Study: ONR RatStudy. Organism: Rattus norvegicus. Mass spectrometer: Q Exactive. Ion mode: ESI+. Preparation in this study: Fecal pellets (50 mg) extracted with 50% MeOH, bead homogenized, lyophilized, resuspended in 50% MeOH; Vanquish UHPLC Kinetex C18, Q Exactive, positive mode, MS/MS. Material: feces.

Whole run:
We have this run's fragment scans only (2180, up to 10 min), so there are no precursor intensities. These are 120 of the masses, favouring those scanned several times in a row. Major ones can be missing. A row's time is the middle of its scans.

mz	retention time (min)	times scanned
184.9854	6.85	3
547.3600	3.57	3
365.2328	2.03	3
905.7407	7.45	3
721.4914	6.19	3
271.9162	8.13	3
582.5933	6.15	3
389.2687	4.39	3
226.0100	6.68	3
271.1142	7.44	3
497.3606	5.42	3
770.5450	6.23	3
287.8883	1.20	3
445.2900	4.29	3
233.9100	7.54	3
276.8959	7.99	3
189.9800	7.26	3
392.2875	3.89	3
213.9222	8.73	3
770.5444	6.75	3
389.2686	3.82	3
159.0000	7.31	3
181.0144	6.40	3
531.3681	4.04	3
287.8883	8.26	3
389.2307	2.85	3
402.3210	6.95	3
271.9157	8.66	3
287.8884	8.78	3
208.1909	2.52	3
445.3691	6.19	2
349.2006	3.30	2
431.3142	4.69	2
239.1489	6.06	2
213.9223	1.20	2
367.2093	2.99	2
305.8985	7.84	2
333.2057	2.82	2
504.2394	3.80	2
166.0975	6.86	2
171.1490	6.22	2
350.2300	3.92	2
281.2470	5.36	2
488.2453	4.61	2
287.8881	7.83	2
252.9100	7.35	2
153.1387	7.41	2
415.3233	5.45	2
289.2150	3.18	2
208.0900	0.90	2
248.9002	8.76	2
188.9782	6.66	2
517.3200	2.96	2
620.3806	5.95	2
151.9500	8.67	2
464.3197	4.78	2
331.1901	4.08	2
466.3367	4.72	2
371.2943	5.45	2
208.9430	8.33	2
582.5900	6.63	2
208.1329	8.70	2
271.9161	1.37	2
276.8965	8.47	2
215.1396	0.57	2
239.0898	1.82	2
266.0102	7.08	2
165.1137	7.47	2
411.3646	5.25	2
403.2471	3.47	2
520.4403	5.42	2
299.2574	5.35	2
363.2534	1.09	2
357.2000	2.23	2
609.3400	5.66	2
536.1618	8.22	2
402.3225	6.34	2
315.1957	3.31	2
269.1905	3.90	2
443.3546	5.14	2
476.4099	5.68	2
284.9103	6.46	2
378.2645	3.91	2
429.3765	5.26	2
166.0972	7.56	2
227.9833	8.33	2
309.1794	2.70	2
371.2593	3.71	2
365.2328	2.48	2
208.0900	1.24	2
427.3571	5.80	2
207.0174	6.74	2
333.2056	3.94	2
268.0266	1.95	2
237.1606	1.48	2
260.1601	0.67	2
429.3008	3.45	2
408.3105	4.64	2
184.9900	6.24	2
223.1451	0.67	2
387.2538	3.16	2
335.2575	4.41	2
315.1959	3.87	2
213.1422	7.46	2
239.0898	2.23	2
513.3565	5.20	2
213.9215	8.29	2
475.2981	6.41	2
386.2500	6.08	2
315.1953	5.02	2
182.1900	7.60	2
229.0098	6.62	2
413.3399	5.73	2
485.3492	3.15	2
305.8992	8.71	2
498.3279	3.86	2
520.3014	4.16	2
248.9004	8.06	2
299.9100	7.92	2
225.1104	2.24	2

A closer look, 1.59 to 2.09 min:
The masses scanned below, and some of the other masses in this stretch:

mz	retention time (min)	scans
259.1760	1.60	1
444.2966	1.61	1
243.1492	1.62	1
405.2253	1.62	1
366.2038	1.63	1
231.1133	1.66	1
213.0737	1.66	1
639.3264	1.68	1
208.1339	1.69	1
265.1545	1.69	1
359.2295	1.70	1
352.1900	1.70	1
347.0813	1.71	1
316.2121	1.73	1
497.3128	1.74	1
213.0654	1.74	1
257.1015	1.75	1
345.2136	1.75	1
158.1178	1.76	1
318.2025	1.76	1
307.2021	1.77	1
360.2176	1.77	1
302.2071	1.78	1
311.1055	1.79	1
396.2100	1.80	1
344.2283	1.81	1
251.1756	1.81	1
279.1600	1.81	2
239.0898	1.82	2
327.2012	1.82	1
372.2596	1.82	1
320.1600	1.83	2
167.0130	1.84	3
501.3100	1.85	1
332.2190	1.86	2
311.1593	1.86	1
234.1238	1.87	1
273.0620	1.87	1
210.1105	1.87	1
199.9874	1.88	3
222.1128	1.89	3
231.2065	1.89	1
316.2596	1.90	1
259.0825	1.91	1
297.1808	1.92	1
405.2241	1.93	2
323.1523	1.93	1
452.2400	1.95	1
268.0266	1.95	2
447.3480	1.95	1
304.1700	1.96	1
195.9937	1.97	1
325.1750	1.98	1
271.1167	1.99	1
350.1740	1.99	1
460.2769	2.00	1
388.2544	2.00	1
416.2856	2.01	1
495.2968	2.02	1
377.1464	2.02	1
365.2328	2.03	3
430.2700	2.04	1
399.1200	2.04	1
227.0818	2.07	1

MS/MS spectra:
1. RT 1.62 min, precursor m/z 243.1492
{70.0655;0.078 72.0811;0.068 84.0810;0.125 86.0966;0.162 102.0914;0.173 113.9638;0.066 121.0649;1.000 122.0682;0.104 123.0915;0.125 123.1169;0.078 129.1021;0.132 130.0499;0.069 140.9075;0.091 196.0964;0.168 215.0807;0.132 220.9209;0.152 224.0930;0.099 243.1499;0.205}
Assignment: Composition C15H19N2O+; not identified further. Confidence 0.98.
Assigned peaks:
  m/z 70.0655 C4H8N+ loss of C11H11NO
  m/z 72.0811 C4H10N+ loss of C11H9NO
  m/z 84.0810 C5H10N+ loss of C10H9NO
  m/z 86.0966 C5H12N+ loss of C10H7NO
  m/z 102.0914 C5H12NO+ loss of C10H7N
  m/z 121.0649 C8H9O+ loss of C7H10N2
  m/z 123.0915 C7H11N2+ loss of C8H8O
  m/z 123.1169 C9H15+ loss of C6H4N2O
  m/z 129.1021 C6H13N2O+ loss of C9H6
  m/z 243.1499 C15H19N2O+ precursor

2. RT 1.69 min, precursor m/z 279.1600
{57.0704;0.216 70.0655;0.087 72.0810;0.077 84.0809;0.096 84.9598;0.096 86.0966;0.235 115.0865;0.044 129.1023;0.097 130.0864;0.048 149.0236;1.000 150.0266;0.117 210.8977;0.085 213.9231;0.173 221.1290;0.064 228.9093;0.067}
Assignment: Low-mass fragments fit 86.0966 C5H12N+, 84.0809 C5H10N+, 72.0810 C4H10N+, 70.0655 C4H8N+, 57.0704 C4H9+. Commonly read as 86.0966 (leucine or isoleucine immonium), though other structures fit.

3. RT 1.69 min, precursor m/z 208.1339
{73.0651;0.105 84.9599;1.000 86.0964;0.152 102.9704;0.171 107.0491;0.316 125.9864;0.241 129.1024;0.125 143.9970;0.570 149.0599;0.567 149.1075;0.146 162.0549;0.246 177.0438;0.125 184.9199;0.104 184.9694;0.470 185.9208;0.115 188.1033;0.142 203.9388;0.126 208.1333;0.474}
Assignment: Ion formula probably C12H18NO2+. The call may need more than this one scan. Much of the strong signal is not assigned to this ion.

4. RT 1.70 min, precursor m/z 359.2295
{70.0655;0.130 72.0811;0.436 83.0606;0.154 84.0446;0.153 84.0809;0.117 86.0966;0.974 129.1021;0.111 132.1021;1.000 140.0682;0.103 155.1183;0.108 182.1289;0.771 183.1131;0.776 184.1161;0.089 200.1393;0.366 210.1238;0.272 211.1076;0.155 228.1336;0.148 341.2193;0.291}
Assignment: Tentatively Gln-Val-Leu, CC(C)CC(NC(=O)C(NC(=O)C(N)CCC(N)=O)C(C)C)C(=O)O or a related isomer (C16H30N4O5, [M+H]+). Confidence 0.52.
Ranked candidates for C16H30N4O5 [M+H]+:
  0.33 Gln-Val-Leu, CC(C)CC(NC(=O)C(NC(=O)C(N)CCC(N)=O)C(C)C)C(=O)O
  0.12 Gln-Val-Ile, CCC(C)C(NC(=O)C(NC(=O)C(N)CCC(N)=O)C(C)C)C(=O)O
  0.55 none of these
Assigned peaks:
  m/z 70.0655 C4H8N+
  m/z 72.0811 C4H10N+
  m/z 83.0606 C4H7N2+
  m/z 84.0446 C4H6NO+
  m/z 84.0809 C5H10N+
  m/z 86.0966 C5H12N+
  m/z 129.1021 C6H13N2O+
  m/z 132.1021 C6H14NO2+
  m/z 140.0682 C5H8N4O+•
  m/z 155.1183 C8H15N2O+
  m/z 182.1289 C9H16N3O+ loss of C7H15NO4
  m/z 183.1131 C9H15N2O2+ loss of C7H16N2O3
  m/z 200.1393 C9H18N3O2+ loss of C7H13NO3
  m/z 210.1238 C10H16N3O2+ loss of C6H15NO3
  m/z 211.1076 C10H15N2O3+ loss of C6H16N2O2
  m/z 228.1336 C10H18N3O3+ loss of C6H13NO2
  m/z 341.2193 C16H29N4O4+ loss of H2O

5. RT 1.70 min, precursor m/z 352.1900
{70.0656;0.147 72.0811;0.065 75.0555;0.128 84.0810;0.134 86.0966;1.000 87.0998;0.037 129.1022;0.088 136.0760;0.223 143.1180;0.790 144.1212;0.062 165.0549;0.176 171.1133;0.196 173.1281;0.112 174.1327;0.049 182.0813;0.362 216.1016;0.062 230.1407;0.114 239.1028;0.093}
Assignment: Likely formula C17H25N3O5 ([M+H]+, ion C17H26N3O5+). Confidence 0.99.
Ranked candidates for C17H25N3O5 [M+H]+:
  0.07 Gly-Leu-Tyr, CC(C)CC(NC(=O)CN)C(=O)NC(Cc1ccc(O)cc1)C(=O)O
  0.06 Gly-Ile-Tyr, CCC(C)C(NC(=O)CN)C(=O)NC(Cc1ccc(O)cc1)C(=O)O
  0.06 Ile-Gly-Tyr, CCC(C)C(N)C(=O)NCC(=O)NC(Cc1ccc(O)cc1)C(=O)O
  0.05 Leu-Gly-Tyr, CC(C)CC(N)C(=O)NCC(=O)NC(Cc1ccc(O)cc1)C(=O)O
  0.76 none of these
Assigned peaks:
  m/z 70.0656 C4H8N+
  m/z 72.0811 C4H10N+
  m/z 75.0555 C2H7N2O+
  m/z 84.0810 C5H10N+
  m/z 86.0966 C5H12N+
  m/z 129.1022 C6H13N2O+
  m/z 136.0760 C8H10NO+
  m/z 143.1180 C7H15N2O+
  m/z 165.0549 C9H9O3+ loss of C8H17N3O2
  m/z 171.1133 C8H15N2O2+ loss of C9H11NO3
  m/z 173.1281 C8H17N2O2+ loss of C9H9NO3
  m/z 182.0813 C9H12NO3+ loss of C8H14N2O2
  m/z 216.1016 C13H14NO2+ loss of C4H12N2O3
  m/z 230.1407 C14H18N2O+•
  m/z 239.1028 C11H15N2O4+ loss of C6H11NO

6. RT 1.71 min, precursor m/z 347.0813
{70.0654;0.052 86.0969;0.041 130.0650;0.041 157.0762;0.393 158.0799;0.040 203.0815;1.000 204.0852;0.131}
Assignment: Candidate ion formulas, none certain: C15H15N4O4S+, score 0.64. If right, neutral C15H14N4O4S, [M+H]+. Assuming C15H15N4O4S+: assigned ions: 203.0815 C11H11N2O2+, 157.0762 C10H9N2+, 130.0650 C9H8N+, 70.0654 C4H8N+.

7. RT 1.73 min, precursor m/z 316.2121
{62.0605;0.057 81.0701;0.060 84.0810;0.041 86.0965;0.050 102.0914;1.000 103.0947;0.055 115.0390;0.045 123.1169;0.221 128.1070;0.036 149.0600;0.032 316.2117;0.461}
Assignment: Likely formula C16H29NO5 ([M+H]+, ion C16H30NO5+). Confidence 0.91.
Ranked candidates for C16H29NO5 [M+H]+:
  0.11 COC(=O)CCC(=O)OCCN1C(C)(C)CC(O)CC1(C)C
  0.03 CC1(C)CC(OC(=O)CCCC(=O)O)CC(C)(C)N1CCO (in silico)
  0.03 COC(=O)CCC(=O)OC1CC(C)(C)N(CCO)C(C)(C)C1 (in silico)
  0.83 none of these
Assigned peaks:
  m/z 62.0605 C2H8NO+
  m/z 81.0701 C6H9+
  m/z 84.0810 C5H10N+
  m/z 86.0965 C5H12N+
  m/z 102.0914 C5H12NO+
  m/z 115.0390 C5H7O3+
  m/z 123.1169 C9H15+ loss of C7H15NO5
  m/z 316.2117 C16H30NO5+ precursor

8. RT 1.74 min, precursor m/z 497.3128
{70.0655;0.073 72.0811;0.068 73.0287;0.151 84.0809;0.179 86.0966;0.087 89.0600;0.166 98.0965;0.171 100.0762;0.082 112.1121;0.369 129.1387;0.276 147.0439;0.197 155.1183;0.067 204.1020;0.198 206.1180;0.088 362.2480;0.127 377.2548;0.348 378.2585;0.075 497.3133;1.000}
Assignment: Likely formula C28H40N4O4 ([M+H]+, ion C28H41N4O4+). Confidence 0.90.
Ranked candidates for C28H40N4O4 [M+H]+:
  0.20 O=C1CC(c2ccc(O)cc2)NCCCNCCCCN(C(=O)CCc2ccc(O)cc2)CCCN1 (in silico)
  0.80 none of these
Assigned peaks:
  m/z 70.0655 C4H8N+
  m/z 72.0811 C4H10N+
  m/z 73.0287 C3H5O2+
  m/z 84.0809 C5H10N+
  m/z 86.0966 C5H12N+
  m/z 98.0965 C6H12N+
  m/z 100.0762 C5H10NO+
  m/z 112.1121 C7H14N+
  m/z 129.1387 C7H17N2+
  m/z 147.0439 C9H7O2+
  m/z 155.1183 C8H15N2O+
  m/z 204.1020 C12H14NO2+
  m/z 206.1180 C12H16NO2+
  m/z 362.2480 C25H32NO+ loss of C3H9N3O3
  m/z 377.2548 C20H33N4O3+ loss of C8H8O
  m/z 497.3133 C28H41N4O4+ precursor

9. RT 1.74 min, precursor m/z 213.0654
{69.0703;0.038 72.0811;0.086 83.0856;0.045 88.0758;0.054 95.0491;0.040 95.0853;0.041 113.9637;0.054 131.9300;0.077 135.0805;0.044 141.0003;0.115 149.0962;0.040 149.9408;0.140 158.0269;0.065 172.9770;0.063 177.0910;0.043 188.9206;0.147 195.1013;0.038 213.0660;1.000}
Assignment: Low-mass fragments fit 95.0853 C7H11+, 88.0758 C4H10NO+, 72.0811 C4H10N+.

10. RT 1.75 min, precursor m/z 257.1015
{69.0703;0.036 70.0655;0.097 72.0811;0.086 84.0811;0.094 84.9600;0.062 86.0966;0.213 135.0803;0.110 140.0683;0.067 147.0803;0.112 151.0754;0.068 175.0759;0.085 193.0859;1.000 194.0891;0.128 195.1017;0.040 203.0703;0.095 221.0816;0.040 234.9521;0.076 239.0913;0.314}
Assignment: Mass differences fit H2O to 239.0913, CH2O2 + H2O to 193.0859. Low-mass fragments fit 86.0966 C5H12N+, 84.0811 C5H10N+, 72.0811 C4H10N+, 70.0655 C4H8N+. Commonly read as 86.0966 (leucine or isoleucine immonium), though other structures fit. Candidate ion formulas, none certain: C13H13N4O2+, score 0.08.

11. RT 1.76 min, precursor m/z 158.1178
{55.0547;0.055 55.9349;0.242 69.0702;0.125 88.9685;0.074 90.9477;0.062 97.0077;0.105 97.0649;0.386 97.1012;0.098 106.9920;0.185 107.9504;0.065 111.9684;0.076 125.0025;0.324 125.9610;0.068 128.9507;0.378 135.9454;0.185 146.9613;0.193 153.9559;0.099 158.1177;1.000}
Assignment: Composition C8H16NO2+; not identified further. A better scan would help confirm this. Much of the strong signal is not assigned to this ion.

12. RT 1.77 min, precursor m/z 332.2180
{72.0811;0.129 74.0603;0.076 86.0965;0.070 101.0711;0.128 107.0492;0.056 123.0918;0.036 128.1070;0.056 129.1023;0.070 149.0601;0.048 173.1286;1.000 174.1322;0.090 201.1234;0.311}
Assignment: Likely formula C15H29N3O5 ([M+H]+, ion C15H30N3O5+). Confidence 0.95.
Ranked candidates for C15H29N3O5 [M+H]+:
  0.20 Thr-Val-Leu, CC(C)CC(NC(=O)C(NC(=O)C(N)C(C)O)C(C)C)C(=O)O
  0.14 Thr-Val-Ile, CCC(C)C(NC(=O)C(NC(=O)C(N)C(C)O)C(C)C)C(=O)O
  0.66 none of these
Assigned peaks:
  m/z 72.0811 C4H10N+
  m/z 74.0603 C3H8NO+
  m/z 86.0965 C5H12N+
  m/z 101.0711 C4H9N2O+
  m/z 107.0492 C7H7O+
  m/z 128.1070 C7H14NO+
  m/z 129.1023 C6H13N2O+
  m/z 149.0601 C9H9O2+
  m/z 173.1286 C8H17N2O2+ loss of C7H13NO3
  m/z 201.1234 C9H17N2O3+ loss of C6H13NO2

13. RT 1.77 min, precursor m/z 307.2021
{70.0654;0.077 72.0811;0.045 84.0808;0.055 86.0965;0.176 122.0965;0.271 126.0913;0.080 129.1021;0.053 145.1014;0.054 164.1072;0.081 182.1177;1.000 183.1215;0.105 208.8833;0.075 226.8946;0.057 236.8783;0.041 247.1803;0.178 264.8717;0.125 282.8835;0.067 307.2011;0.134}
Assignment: Ion formula probably C17H27N2O3+. Confidence 0.51.
Assigned peaks:
  m/z 70.0654 C4H8N+
  m/z 72.0811 C4H10N+
  m/z 84.0808 C5H10N+
  m/z 86.0965 C5H12N+
  m/z 122.0965 C8H12N+ loss of C9H15NO3
  m/z 126.0913 C7H12NO+ loss of C10H15NO2
  m/z 129.1021 C6H13N2O+ loss of C11H14O2
  m/z 145.1014 C11H13+ loss of C6H14N2O3
  m/z 164.1072 C10H14NO+ loss of C7H13NO2
  m/z 182.1177 C10H16NO2+ loss of C7H11NO
  m/z 247.1803 C15H23N2O+ loss of C2H4O2
  m/z 307.2011 C17H27N2O3+ precursor

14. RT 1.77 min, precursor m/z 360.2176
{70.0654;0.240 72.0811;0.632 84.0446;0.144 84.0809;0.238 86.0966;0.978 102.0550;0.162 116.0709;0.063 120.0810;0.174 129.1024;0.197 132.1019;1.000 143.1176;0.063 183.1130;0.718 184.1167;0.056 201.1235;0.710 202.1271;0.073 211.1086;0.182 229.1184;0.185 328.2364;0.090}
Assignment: Ion formula probably C21H30NO4+. The call may need more than this one scan. Confidence 0.61.
Assigned peaks:
  m/z 70.0654 C4H8N+
  m/z 72.0811 C4H10N+
  m/z 84.0446 C4H6NO+
  m/z 84.0809 C5H10N+
  m/z 86.0966 C5H12N+
  m/z 102.0550 C4H8NO2+
  m/z 116.0709 C5H10NO2+
  m/z 120.0810 C8H10N+
  m/z 132.1019 C6H14NO2+

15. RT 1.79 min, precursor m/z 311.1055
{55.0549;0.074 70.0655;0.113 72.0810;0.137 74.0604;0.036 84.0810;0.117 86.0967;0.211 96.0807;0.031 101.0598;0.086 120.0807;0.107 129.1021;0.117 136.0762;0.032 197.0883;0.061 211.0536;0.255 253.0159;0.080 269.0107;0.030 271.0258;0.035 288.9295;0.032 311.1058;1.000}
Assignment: Low-mass fragments fit 120.0807 C8H10N+, 96.0807 C6H10N+, 86.0967 C5H12N+, 84.0810 C5H10N+, 74.0604 C3H8NO+, 72.0810 C4H10N+, 70.0655 C4H8N+, 55.0549 C4H7+. Commonly read as 120.0807 (phenylalanine immonium), 86.0967 (leucine or isoleucine immonium), 84.0810 (lysine or pipecolate immonium), though other structures fit. Candidate ion formulas, none certain: C14H19N2O4S+, score 0.25.

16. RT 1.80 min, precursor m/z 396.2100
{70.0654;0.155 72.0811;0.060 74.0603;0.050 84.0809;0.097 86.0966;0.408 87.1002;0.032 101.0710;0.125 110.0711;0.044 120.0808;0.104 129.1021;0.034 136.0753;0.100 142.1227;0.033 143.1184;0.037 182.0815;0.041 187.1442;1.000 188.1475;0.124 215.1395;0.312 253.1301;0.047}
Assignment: Likely formula C19H29N3O6 ([M+H]+, ion C19H30N3O6+). Confidence 0.99. Likely class: Polypeptides.
Ranked candidates for C19H29N3O6 [M+H]+:
  0.27 Thr-Leu-Tyr, CC(C)CC(NC(=O)C(N)C(C)O)C(=O)NC(Cc1ccc(O)cc1)C(=O)O
  0.11 Thr-Ile-Tyr, CCC(C)C(NC(=O)C(N)C(C)O)C(=O)NC(Cc1ccc(O)cc1)C(=O)O
  0.62 none of these
Assigned peaks:
  m/z 70.0654 C4H8N+
  m/z 72.0811 C4H10N+
  m/z 74.0603 C3H8NO+
  m/z 84.0809 C5H10N+
  m/z 86.0966 C5H12N+
  m/z 101.0710 C4H9N2O+
  m/z 110.0711 C5H8N3+
  m/z 120.0808 C8H10N+
  m/z 136.0753 C8H10NO+
  m/z 182.0815 C9H12NO3+
  m/z 187.1442 C9H19N2O2+
  m/z 215.1395 C10H19N2O3+ loss of C9H11NO3

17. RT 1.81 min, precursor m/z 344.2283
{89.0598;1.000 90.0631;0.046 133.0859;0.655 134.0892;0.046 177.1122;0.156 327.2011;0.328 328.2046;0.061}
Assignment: [M+NH4]+ of C14H30O8; best candidate, uncertain: heptaethylene glycol, OCCOCCOCCOCCOCCOCCOCCO. Confidence 0.70. Likely class: Organooxygen compounds.
Ranked candidates for C14H30O8 [M+NH4]+:
  0.70 heptaethylene glycol, OCCOCCOCCOCCOCCOCCOCCO
  0.30 none of these
Assigned peaks:
  m/z 89.0598 C4H9O2+
  m/z 133.0859 C6H13O3+
  m/z 177.1122 C8H17O4+
  m/z 327.2011 C14H31O8+ loss of NH3

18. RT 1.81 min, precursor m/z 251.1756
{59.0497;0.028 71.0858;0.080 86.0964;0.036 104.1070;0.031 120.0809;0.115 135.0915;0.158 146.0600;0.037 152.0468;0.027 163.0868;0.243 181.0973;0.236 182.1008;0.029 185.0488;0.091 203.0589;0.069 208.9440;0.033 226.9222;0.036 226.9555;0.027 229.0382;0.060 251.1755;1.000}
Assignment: Likely formula C14H22N2O2 ([M+H]+, ion C14H23N2O2+). Confidence 0.82.
Assigned peaks:
  m/z 59.0497 C3H7O+ loss of C11H16N2O
  m/z 71.0858 C5H11+ loss of C9H12N2O2
  m/z 86.0964 C5H12N+ loss of C9H11NO2
  m/z 104.1070 C5H14NO+ loss of C9H9NO
  m/z 120.0809 C8H10N+ loss of C6H13NO2
  m/z 135.0915 C8H11N2+ loss of C6H12O2
  m/z 163.0868 C9H11N2O+ loss of C5H12O
  m/z 181.0973 C9H13N2O2+ loss of C5H10
  m/z 251.1755 C14H23N2O2+ precursor

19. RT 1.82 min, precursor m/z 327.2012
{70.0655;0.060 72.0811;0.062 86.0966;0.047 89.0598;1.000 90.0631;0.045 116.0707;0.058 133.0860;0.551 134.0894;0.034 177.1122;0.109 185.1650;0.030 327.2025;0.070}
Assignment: Comes out with scan 17, and together they fit one molecule, C14H30O8, as [M+NH4]+ there and [M+H]+ here. C14H30O8, seen as [M+H]+; assigned to heptaethylene glycol, OCCOCCOCCOCCOCCOCCOCCO. Confidence 0.93.
Ranked candidates for C14H30O8 [M+H]+:
  0.93 heptaethylene glycol, OCCOCCOCCOCCOCCOCCOCCO
  0.07 none of these
Assigned peaks:
  m/z 89.0598 C4H9O2+ (*CCOCCO)
  m/z 133.0860 C6H13O3+ (*CCOCCOCCO)
  m/z 177.1122 C8H17O4+ (*CCOCCOCCOCCO)
  m/z 327.2025 C14H31O8+ precursor

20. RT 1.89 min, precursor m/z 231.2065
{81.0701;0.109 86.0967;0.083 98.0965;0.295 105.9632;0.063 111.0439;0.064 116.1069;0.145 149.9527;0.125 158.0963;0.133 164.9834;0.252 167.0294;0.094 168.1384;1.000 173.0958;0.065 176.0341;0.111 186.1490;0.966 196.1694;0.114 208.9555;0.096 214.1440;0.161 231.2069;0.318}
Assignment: Ion formula probably C12H27N2O2+. Confidence 0.55.
Assigned peaks:
  m/z 81.0701 C6H9+
  m/z 86.0967 C5H12N+ loss of C7H15NO2
  m/z 98.0965 C6H12N+ loss of C6H15NO2
  m/z 111.0439 C6H7O2+
  m/z 116.1069 C6H14NO+ loss of C6H13NO
  m/z 168.1384 C10H18NO+
  m/z 186.1490 C10H20NO2+ loss of C2H7N
  m/z 196.1694 C12H22NO+ loss of H2O + NH3
  m/z 231.2069 C12H27N2O2+ precursor

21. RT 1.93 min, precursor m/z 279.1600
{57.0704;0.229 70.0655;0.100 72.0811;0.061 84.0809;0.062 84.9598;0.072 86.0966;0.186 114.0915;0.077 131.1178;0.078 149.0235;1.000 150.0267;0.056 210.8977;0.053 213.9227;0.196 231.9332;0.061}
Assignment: Low-mass fragments fit 86.0966 C5H12N+, 84.0809 C5H10N+, 72.0811 C4H10N+, 70.0655 C4H8N+, 57.0704 C4H9+. Commonly read as 86.0966 (leucine or isoleucine immonium), though other structures fit.

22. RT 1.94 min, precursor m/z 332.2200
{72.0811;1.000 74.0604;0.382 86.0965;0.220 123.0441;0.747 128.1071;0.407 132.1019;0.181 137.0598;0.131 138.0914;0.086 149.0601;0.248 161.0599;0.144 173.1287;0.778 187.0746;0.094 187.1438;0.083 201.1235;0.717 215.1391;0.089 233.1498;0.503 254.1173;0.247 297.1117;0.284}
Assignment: Likely formula C15H29N3O5 ([M+H]+, ion C15H30N3O5+). A better scan would help confirm this. Confidence 0.79.
Assigned peaks:
  m/z 72.0811 C4H10N+
  m/z 74.0604 C3H8NO+
  m/z 86.0965 C5H12N+
  m/z 123.0441 C7H7O2+
  m/z 128.1071 C7H14NO+
  m/z 132.1019 C6H14NO2+
  m/z 137.0598 C8H9O2+
  m/z 138.0914 C8H12NO+ loss of C7H18N2O4
  m/z 149.0601 C9H9O2+
  m/z 161.0599 C10H9O2+
  m/z 173.1287 C8H17N2O2+ loss of C7H13NO3
  m/z 187.1438 C9H19N2O2+ loss of C6H11NO3
  m/z 201.1235 C9H17N2O3+ loss of C6H13NO2
  m/z 215.1391 C10H19N2O3+ loss of C5H11NO2
  m/z 233.1498 C10H21N2O4+ loss of C5H9NO

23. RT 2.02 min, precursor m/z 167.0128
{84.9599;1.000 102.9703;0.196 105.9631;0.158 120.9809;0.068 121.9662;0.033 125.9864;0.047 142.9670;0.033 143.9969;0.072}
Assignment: Reads as inorganic or metal-containing ion. Confidence 0.80.

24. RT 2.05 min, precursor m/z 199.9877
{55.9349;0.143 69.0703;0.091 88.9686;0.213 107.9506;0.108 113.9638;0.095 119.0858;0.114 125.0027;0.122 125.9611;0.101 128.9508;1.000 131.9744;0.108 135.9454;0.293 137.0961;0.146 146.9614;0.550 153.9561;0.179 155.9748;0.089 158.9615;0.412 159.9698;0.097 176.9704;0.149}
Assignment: Reads as inorganic or metal-containing ion. Confidence 0.80.

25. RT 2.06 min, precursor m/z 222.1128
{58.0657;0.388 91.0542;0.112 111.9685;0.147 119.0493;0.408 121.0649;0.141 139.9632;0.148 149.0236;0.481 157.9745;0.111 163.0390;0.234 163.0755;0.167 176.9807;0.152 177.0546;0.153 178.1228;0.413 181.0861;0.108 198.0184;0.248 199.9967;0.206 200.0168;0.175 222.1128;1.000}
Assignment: Likely formula C12H15NO3 ([M+H]+, ion C12H16NO3+). Confidence 0.76.
Assigned peaks:
  m/z 58.0657 C3H8N+ loss of C9H8O3
  m/z 91.0542 C7H7+ loss of C5H9NO3
  m/z 119.0493 C8H7O+ loss of C4H9NO2
  m/z 121.0649 C8H9O+ loss of C4H7NO2
  m/z 149.0236 C8H5O3+ loss of C4H11N
  m/z 163.0390 C9H7O3+ loss of C3H9N
  m/z 163.0755 C10H11O2+ loss of C2H5NO
  m/z 177.0546 C10H9O3+ loss of C2H7N
  m/z 178.1228 C11H16NO+ loss of CO2
  m/z 181.0861 C10H13O3+ loss of C2H3N
  m/z 222.1128 C12H16NO3+ precursor

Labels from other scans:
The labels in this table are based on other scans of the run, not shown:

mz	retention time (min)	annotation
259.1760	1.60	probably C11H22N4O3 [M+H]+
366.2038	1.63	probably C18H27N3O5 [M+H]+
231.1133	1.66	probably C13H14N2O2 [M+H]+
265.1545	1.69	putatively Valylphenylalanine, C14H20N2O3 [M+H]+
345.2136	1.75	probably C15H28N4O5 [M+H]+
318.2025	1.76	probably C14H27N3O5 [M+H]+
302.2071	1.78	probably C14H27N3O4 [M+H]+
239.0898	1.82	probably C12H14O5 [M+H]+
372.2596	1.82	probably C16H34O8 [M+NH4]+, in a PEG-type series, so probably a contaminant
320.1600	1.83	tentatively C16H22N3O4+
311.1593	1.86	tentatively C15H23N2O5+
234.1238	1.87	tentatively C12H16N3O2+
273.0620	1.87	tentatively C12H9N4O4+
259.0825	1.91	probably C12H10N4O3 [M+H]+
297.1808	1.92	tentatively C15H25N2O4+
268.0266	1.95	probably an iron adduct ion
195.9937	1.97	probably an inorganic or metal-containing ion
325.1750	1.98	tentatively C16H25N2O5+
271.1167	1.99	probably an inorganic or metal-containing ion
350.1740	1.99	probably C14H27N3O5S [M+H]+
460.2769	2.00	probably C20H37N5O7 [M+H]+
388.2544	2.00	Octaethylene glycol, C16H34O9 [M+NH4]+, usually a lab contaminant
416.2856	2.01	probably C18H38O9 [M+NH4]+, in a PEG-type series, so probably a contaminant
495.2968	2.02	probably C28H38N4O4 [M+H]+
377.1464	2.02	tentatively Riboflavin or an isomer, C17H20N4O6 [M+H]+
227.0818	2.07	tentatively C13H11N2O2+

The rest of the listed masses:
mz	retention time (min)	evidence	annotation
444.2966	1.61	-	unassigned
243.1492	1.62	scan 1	C15H19N2O+
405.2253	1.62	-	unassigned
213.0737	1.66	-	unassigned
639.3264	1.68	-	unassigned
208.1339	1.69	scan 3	tentatively C12H18NO2+ (the spectrum may be mixed)
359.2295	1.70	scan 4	tentatively Gln-Val-Leu or an isomer, C16H30N4O5 [M+H]+
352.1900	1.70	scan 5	probably C17H25N3O5 [M+H]+
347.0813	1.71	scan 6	unassigned
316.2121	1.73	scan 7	probably C16H29NO5 [M+H]+
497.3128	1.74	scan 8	probably C28H40N4O4 [M+H]+
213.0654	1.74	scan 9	unassigned
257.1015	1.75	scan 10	unassigned
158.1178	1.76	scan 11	probably C8H16NO2+ (the spectrum may be mixed)
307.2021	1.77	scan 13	tentatively C17H27N2O3+
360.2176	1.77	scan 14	tentatively C21H30NO4+
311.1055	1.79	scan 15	unassigned
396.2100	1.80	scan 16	probably C19H29N3O6 [M+H]+
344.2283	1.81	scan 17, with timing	probably [M+NH4]+ of the molecule that gives 327.2012 (heptaethylene glycol), usually a lab contaminant
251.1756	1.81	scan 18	probably C14H22N2O2 [M+H]+
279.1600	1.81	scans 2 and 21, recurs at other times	unassigned (perhaps background, or a peak's tail)
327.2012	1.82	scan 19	heptaethylene glycol, C14H30O8 [M+H]+, usually a lab contaminant
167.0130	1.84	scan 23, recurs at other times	probably an inorganic or metal-containing ion (perhaps background, or a peak's tail)
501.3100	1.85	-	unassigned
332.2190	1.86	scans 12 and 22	probably C15H29N3O5 [M+H]+
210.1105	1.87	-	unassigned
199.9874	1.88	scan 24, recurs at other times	probably an inorganic or metal-containing ion (perhaps background, or a peak's tail)
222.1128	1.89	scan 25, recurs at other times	probably C12H15NO3 [M+H]+ (perhaps background, or a peak's tail)
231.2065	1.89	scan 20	tentatively C12H27N2O2+
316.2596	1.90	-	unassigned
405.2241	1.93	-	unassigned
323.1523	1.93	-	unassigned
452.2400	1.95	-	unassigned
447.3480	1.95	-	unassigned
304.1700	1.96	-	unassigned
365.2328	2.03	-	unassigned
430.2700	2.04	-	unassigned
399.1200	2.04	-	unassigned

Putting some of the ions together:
- At 1.82 min, 2 masses probably come from one molecule, heptaethylene glycol (C14H30O8), usually a lab contaminant: 327.2012 [M+H]+ and 344.2283 [M+NH4]+.